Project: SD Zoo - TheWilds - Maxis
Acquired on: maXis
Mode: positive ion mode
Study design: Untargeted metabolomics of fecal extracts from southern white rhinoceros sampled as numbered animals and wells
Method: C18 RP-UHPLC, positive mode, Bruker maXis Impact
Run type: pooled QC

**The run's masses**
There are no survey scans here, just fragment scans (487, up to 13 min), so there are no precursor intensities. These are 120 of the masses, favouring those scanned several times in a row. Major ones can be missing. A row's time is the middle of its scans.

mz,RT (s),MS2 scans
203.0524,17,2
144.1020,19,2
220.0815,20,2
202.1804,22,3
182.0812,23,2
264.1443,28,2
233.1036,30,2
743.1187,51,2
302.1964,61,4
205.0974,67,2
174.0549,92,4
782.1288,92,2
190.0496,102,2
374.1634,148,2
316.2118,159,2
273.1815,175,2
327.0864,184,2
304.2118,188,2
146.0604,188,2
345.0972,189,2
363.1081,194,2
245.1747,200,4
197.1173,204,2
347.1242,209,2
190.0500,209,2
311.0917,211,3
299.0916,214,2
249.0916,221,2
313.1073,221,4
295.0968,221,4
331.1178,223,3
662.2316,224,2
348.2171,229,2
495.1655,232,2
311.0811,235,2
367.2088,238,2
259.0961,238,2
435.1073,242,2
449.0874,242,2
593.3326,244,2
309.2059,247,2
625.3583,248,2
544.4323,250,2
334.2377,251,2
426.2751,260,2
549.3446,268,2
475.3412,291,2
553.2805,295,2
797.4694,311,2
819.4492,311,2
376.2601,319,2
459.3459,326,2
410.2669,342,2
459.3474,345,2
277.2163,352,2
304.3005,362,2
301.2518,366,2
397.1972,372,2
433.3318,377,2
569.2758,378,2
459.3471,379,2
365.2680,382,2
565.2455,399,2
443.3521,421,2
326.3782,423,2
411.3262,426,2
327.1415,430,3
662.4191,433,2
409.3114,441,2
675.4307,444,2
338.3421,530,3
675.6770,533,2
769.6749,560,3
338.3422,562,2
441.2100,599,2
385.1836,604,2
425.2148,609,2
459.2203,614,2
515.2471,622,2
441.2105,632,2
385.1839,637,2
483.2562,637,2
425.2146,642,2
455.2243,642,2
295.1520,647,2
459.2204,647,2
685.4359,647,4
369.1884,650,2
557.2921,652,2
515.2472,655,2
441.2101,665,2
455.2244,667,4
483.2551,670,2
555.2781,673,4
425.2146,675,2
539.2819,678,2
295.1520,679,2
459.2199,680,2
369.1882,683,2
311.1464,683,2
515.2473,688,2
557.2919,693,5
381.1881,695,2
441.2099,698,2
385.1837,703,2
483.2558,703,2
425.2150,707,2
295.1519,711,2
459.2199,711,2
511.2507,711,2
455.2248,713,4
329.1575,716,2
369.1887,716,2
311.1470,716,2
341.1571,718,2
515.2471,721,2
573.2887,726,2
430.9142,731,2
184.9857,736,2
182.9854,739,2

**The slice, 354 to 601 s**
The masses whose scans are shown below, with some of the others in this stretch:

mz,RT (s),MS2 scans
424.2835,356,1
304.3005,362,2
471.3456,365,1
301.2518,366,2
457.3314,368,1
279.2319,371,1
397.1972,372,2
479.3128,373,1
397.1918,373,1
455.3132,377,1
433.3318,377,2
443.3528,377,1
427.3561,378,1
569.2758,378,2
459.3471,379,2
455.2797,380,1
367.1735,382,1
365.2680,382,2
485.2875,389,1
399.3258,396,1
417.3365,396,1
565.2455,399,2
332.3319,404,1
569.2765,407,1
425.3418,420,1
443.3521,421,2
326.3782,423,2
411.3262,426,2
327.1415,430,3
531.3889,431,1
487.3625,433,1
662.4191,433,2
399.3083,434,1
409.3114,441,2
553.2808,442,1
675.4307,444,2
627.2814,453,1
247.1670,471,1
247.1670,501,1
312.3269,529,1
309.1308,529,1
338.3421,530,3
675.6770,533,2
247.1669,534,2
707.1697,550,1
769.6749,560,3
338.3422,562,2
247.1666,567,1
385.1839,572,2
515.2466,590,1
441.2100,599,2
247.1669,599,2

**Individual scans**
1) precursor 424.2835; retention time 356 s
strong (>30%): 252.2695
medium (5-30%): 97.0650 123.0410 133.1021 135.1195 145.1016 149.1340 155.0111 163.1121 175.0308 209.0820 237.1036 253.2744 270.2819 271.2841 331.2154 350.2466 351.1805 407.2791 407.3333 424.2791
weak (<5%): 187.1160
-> A weak lead: LPE O-15:1, C20H42NO6P, [M+H]+. This scan alone may not settle the call.
Peak assignments: 97.0650: C6H9O+; 133.1021: C10H13+; 145.1016: C11H13+; 155.0111: C3H8O5P+; 163.1121: C11H15O+; 252.2695: C17H34N+; 350.2466: C17H37NO4P+ (loss of C3H6O2); 424.2791: C20H43NO6P+ (precursor)

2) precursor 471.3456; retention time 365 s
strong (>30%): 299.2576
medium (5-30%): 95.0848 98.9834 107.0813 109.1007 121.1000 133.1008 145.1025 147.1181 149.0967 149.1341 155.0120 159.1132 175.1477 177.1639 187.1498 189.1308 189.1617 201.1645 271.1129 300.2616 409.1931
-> Low-mass fragments fit 159.1132 C7H15N2O2+, 149.0967 C10H13O+, 107.0813 C3H11N2O2+.

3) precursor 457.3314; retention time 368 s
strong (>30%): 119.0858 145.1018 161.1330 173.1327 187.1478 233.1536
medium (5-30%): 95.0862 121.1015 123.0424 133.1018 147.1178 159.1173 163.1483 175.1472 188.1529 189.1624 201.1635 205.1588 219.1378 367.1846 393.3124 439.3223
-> Likely formula C29H44O4 ([M+H]+, ion C29H45O4+).
Possible structures for C29H44O4 [M+H]+ (probability): 30-Norhederagenin, C=C1CCC2(C(=O)O)CCC3(C)C(=CCC4C5(C)CCC(O)C(C)(CO)C5CCC43C)C2C1 (19%); CC1CCCC2(C(=O)O)CCC3(C)C(=CCC4C5(C)CC(O)C(=O)C(C)(C)C5CCC43C)C12 (4%); not listed (77%)
Peak assignments: 95.0862: C7H11+; 119.0858: C9H11+; 121.1015: C9H13+; 133.1018: C10H13+; 145.1018: C11H13+; 147.1178: C11H15+; 159.1173: C12H15+; 161.1330: C12H17+; 163.1483: C12H19+; 173.1327: C13H17+; 187.1478: C14H19+; 201.1635: C15H21+; 205.1588: C14H21O+; 219.1378: C14H19O2+; 233.1536: C15H21O2+; 439.3223: C29H43O3+ (loss of H2O)

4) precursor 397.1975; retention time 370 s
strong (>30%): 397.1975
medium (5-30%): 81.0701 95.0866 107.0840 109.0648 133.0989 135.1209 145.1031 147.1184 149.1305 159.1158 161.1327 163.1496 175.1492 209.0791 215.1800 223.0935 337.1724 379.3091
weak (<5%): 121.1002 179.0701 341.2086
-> Low-mass fragments fit 161.1327 C12H17+, 109.0648 C7H9O+, 81.0701 C6H9+.

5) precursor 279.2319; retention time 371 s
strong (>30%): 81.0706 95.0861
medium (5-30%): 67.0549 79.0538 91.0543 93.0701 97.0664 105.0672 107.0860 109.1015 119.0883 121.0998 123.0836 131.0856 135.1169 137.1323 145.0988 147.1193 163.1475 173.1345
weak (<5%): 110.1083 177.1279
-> Probably FA 18:3, C18H30O2, as [M+H]+.
Peak assignments: 67.0549: C5H7+; 79.0538: C6H7+; 81.0706: C6H9+; 91.0543: C7H7+; 93.0701: C7H9+; 95.0861: C7H11+; 107.0860: C8H11+; 109.1015: C8H13+; 131.0856: C10H11+; 135.1169: C10H15+; 137.1323: C10H17+; 163.1475: C12H19+; 177.1279: C12H17O+

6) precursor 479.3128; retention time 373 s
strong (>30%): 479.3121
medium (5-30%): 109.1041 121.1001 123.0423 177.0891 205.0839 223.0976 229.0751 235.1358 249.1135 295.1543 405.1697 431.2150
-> Composition C29H44NaO4+; not identified further. Another ion of the same compound would help confirm this.

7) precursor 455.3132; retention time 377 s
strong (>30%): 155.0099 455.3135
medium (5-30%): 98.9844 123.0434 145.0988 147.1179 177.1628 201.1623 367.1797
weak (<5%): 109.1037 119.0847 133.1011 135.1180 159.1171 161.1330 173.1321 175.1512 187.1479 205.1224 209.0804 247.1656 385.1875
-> Ion formula probably C27H44NaO4+.
Possible structures for C27H44O4 [M+Na]+ (probability): Calcitetrol, C=C1C(=CC=C2CCCC3(C)C2CCC3C(C)CCC(O)C(C)(C)O)CC(O)CC1O (34%); not listed (66%)
Peak assignments: 119.0847: C9H11+; 133.1011: C10H13+; 135.1180: C10H15+; 147.1179: C11H15+; 159.1171: C12H15+; 161.1330: C12H17+; 173.1321: C13H17+; 187.1479: C14H19+; 205.1224: C13H17O2+; 209.0804: C11H13O4+; 455.3135: C27H44NaO4+ (precursor)

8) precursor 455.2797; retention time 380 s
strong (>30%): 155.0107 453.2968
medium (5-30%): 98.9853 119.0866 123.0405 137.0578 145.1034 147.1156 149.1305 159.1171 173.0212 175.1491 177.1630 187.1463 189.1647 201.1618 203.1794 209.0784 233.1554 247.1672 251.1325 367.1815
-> Low-mass fragments fit 159.1171 C12H15+.

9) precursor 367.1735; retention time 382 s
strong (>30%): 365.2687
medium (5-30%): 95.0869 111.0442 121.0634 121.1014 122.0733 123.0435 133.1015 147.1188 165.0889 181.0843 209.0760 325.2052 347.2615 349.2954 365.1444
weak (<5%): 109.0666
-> Low-mass fragments fit 133.1015 C10H13+, 121.1014 C9H13+, 111.0442 C6H7O2+.

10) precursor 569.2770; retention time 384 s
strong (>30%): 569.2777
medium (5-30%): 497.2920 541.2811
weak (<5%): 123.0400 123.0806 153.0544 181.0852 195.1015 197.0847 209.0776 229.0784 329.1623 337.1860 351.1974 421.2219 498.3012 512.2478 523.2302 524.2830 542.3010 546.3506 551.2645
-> Low-mass fragments fit 153.0544 C8H9O3+, 123.0806 C8H11O+.

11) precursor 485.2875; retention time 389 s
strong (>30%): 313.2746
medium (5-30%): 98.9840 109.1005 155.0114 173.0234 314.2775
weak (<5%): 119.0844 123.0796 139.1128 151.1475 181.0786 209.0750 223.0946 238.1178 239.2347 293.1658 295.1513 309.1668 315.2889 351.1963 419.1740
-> Probably LPG 16:0, C22H45O9P, as [M+H]+.
Peak assignments: 98.9840: H4O4P+; 109.1005: C8H13+; 139.1128: C9H15O+; 155.0114: C3H8O5P+; 313.2746: C19H37O3+

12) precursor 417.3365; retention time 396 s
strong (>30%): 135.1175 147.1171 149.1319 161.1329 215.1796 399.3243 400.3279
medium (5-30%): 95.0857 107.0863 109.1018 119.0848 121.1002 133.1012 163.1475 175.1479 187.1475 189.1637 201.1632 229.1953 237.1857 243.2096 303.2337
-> Composition C27H45O3+; not identified further. Likely class: Steroids and steroid derivatives.
Peak assignments: 95.0857: C7H11+; 107.0863: C8H11+; 109.1018: C8H13+; 119.0848: C9H11+; 133.1012: C10H13+; 135.1175: C10H15+; 147.1171: C11H15+; 149.1319: C11H17+; 161.1329: C12H17+; 163.1475: C12H19+; 175.1479: C13H19+; 187.1475: C14H19+; 189.1637: C14H21+; 201.1632: C15H21+; 215.1796: C16H23+; 229.1953: C17H25+; 237.1857: C15H25O2+

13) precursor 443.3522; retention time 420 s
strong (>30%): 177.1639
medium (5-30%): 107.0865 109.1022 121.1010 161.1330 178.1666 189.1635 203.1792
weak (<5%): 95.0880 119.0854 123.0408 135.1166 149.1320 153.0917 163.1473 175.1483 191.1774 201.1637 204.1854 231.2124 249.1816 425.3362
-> Likely formula C29H46O3 ([M+H]+, ion C29H47O3+).
Peak assignments: 107.0865: C8H11+; 109.1022: C8H13+; 121.1010: C9H13+; 135.1166: C10H15+; 149.1320: C11H17+; 161.1330: C12H17+; 175.1483: C13H19+; 177.1639: C13H21+; 189.1635: C14H21+; 201.1637: C15H21+; 203.1792: C15H23+

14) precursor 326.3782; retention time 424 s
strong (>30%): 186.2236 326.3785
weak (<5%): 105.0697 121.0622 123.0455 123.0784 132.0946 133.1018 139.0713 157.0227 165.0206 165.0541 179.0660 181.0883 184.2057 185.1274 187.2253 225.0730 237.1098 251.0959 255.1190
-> Composition C22H48N+; not identified further. This scan alone may not settle the call.

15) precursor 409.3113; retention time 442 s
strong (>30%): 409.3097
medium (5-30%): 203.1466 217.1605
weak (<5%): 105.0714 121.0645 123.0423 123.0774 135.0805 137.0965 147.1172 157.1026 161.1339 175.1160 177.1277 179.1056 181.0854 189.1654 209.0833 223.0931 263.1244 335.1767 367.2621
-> Composition C28H41O2+; not identified further. This scan alone may not settle the call.

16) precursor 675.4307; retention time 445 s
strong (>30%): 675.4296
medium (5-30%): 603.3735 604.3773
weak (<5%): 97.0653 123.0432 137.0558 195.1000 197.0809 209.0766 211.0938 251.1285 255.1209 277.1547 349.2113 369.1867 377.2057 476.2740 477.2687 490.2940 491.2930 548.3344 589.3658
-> Ion formula probably C34H60N4NaO8+.
Peak assignments: 97.0653: C6H9O+; 137.0558: C3H9N2O4+; 195.1000: C9H16NaO3+; 209.0766: C6H13N2O6+; 211.0938: C9H16NaO4+; 255.1209: C11H20NaO5+; 277.1547: C15H21N2O3+; 349.2113: C17H30N2NaO4+; 377.2057: C18H30N2NaO5+; 476.2740: C23H39N3NaO6+; 477.2687: C22H38N4NaO6+; 490.2940: C28H42O7+•; 603.3735: C30H52N4NaO7+ (loss of C4H8O); 675.4296: C34H60N4NaO8+ (precursor)

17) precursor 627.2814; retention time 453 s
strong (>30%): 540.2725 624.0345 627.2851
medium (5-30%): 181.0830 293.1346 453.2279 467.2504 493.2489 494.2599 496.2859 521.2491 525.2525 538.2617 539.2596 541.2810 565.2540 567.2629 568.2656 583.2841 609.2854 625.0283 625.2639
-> Ion formula probably C35H39N4O7+. This scan alone may not settle the call.

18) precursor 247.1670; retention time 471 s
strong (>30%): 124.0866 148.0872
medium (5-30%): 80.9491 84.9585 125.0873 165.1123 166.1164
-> Ion formula probably C12H19N6+.
Peak assignments: 124.0866: C6H10N3+; 148.0872: C8H10N3+ (loss of C4H9N3)

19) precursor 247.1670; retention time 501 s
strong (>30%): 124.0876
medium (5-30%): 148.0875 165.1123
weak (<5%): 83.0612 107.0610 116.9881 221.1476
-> Ion formula probably C12H19N6+.
Peak assignments: 107.0610: C6H7N2+; 124.0876: C6H10N3+; 148.0875: C8H10N3+ (loss of C4H9N3)

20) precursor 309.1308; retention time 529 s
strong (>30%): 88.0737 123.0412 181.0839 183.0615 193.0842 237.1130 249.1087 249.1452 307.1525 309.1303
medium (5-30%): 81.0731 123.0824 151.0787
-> Ion formula probably C14H22NaO6+.

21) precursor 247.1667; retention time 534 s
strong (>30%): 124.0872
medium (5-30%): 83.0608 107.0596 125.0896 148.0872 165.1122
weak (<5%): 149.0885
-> Ion formula probably C12H19N6+.
Peak assignments: 83.0608: C4H7N2+; 107.0596: C6H7N2+; 124.0872: C6H10N3+; 148.0872: C8H10N3+ (loss of C4H9N3)

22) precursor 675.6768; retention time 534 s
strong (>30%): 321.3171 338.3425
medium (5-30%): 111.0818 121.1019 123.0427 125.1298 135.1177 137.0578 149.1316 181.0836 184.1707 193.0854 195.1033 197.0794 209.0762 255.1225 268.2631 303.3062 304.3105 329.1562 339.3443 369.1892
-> Ion formula probably C44H87N2O2+.
Peak assignments: 121.1019: C9H13+; 135.1177: C10H15+; 184.1707: C11H22NO+; 268.2631: C17H34NO+; 338.3425: C22H44NO+

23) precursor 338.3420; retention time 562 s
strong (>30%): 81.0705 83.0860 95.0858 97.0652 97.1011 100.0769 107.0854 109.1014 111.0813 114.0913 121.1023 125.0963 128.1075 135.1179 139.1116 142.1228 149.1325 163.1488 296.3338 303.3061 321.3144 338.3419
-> Likely formula C22H43NO ([M+H]+, ion C22H44NO+). Likely class: Fatty Acyls.
Peak assignments: 81.0705: C6H9+; 83.0860: C6H11+; 95.0858: C7H11+; 97.0652: C6H9O+; 97.1011: C7H13+; 107.0854: C8H11+; 109.1014: C8H13+; 111.0813: C7H11O+; 114.0913: C6H12NO+; 121.1023: C9H13+; 125.0963: C8H13O+; 128.1075: C7H14NO+; 135.1179: C10H15+; 139.1116: C9H15O+; 142.1228: C8H16NO+; 149.1325: C11H17+; 163.1488: C12H19+; 303.3061: C22H39+ (loss of H2O + NH3); 338.3419: C22H44NO+ (precursor)

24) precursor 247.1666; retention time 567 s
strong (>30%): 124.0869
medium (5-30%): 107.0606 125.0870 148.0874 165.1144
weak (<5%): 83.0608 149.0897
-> Ion formula probably C12H19N6+.
Peak assignments: 83.0608: C4H7N2+; 107.0606: C6H7N2+; 124.0869: C6H10N3+; 148.0874: C8H10N3+ (loss of C4H9N3); 165.1144: C8H13N4+ (loss of C4H6N2)

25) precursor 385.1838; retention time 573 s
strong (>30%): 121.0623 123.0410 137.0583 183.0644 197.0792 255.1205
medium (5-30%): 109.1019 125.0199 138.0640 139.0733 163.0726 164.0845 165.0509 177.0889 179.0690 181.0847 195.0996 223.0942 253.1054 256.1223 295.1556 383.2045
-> Ion formula probably C17H30NaO8+.
Peak assignments: 109.1019: C8H13+; 121.0623: C6H10NaO+; 137.0583: C6H10NaO2+; 139.0733: C6H12NaO2+; 163.0726: C8H12NaO2+; 177.0889: C9H14NaO2+; 179.0690: C8H12NaO3+; 181.0847: C8H14NaO3+; 195.0996: C9H16NaO3+; 197.0792: C8H14NaO4+; 223.0942: C10H16NaO4+; 253.1054: C11H18NaO5+; 255.1205: C11H20NaO5+

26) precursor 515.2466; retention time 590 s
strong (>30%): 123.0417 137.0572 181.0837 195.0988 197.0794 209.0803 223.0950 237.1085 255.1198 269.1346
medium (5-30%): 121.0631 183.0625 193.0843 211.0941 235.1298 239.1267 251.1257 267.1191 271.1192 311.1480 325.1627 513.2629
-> Ion formula probably C21H35N6O9+. This spectrum alone may not be enough to confirm it.
Peak assignments: 121.0631: C6H7N3+•; 181.0837: C6H9N6O+; 193.0843: C7H9N6O+; 209.0803: C11H13O4+; 211.0941: C7H11N6O2+; 223.0950: C8H11N6O2+; 237.1085: C8H17N2O6+; 239.1267: C11H17N3O3+•; 251.1257: C10H15N6O2+; 267.1191: C9H19N2O7+; 269.1346: C9H21N2O7+; 271.1192: C14H15N4O2+; 311.1480: C14H21N3O5+•; 325.1627: C13H21N6O4+

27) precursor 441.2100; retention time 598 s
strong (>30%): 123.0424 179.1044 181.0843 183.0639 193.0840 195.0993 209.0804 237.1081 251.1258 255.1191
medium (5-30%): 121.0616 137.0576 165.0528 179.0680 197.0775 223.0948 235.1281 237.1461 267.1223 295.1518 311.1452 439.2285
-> Likely formula C20H34O9 ([M+Na]+, ion C20H34NaO9+). This scan alone may not settle the call.
Peak assignments: 121.0616: C6H10NaO+; 137.0576: C6H10NaO2+; 165.0528: C7H10NaO3+; 179.0680: C8H12NaO3+; 179.1044: C9H16NaO2+; 181.0843: C8H14NaO3+; 183.0639: C7H12NaO4+; 193.0840: C9H14NaO3+; 195.0993: C9H16NaO3+; 209.0804: C11H13O4+; 223.0948: C10H16NaO4+; 237.1461: C12H22NaO3+; 251.1258: C12H20NaO4+; 267.1223: C14H19O5+; 295.1518: C14H24NaO5+

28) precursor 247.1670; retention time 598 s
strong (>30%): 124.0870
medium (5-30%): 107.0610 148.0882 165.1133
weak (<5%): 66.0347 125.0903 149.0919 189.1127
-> Ion formula probably C12H19N6+.
Peak assignments: 107.0610: C6H7N2+; 124.0870: C6H10N3+; 165.1133: C8H13N4+ (loss of C4H6N2)

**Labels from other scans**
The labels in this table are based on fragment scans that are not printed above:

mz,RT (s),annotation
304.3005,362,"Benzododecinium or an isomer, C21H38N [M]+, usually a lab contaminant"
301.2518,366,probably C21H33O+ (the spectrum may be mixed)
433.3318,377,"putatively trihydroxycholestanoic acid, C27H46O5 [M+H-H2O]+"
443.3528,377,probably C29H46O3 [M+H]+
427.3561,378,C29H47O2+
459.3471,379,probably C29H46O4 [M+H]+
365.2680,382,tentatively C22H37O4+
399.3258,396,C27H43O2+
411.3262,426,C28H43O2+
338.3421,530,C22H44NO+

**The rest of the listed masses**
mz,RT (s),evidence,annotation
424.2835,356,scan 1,"tentatively LPE O-15:1, C20H42NO6P [M+H]+"
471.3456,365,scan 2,unassigned
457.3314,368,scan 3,probably C29H44O4 [M+H]+
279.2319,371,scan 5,"likely FA 18:3, C18H30O2 [M+H]+"
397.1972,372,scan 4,unassigned
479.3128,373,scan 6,probably C29H44NaO4+
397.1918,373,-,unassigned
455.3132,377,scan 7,tentatively C27H44NaO4+
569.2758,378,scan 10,unassigned
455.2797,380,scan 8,unassigned
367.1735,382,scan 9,unassigned
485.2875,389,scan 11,"likely LPG 16:0, C22H45O9P [M+H]+"
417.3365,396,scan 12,C27H45O3+
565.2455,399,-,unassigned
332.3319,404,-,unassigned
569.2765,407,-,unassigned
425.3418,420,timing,probably [M+H-H2O]+ of the molecule that gives 443.3521 (C29H46O3)
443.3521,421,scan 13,probably C29H46O3 [M+H]+
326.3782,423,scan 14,probably C22H48N+
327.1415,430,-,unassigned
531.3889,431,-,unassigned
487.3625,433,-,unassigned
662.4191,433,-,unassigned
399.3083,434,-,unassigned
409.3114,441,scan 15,probably C28H41O2+
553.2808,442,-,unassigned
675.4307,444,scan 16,tentatively C34H60N4NaO8+
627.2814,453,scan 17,tentatively C35H39N4O7+
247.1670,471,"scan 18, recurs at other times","tentatively C12H19N6+ (perhaps background, or a peak's tail)"
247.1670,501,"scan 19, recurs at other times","tentatively C12H19N6+ (perhaps background, or a peak's tail)"
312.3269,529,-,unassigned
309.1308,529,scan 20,tentatively C14H22NaO6+
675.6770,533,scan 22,tentatively C44H87N2O2+
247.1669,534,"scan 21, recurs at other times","tentatively C12H19N6+ (perhaps background, or a peak's tail)"
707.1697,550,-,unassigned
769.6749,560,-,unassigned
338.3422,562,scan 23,probably C22H43NO [M+H]+
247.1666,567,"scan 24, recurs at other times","tentatively C12H19N6+ (perhaps background, or a peak's tail)"
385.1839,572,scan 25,tentatively C17H30NaO8+
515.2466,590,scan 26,tentatively C21H35N6O9+
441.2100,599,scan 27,probably C20H34O9 [M+Na]+
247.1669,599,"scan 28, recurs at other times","tentatively C12H19N6+ (perhaps background, or a peak's tail)"

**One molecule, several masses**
- At 421 s, 2 masses probably come from one molecule, C29H46O3: 443.3521 [M+H]+ and 425.3418 [M+H-H2O]+.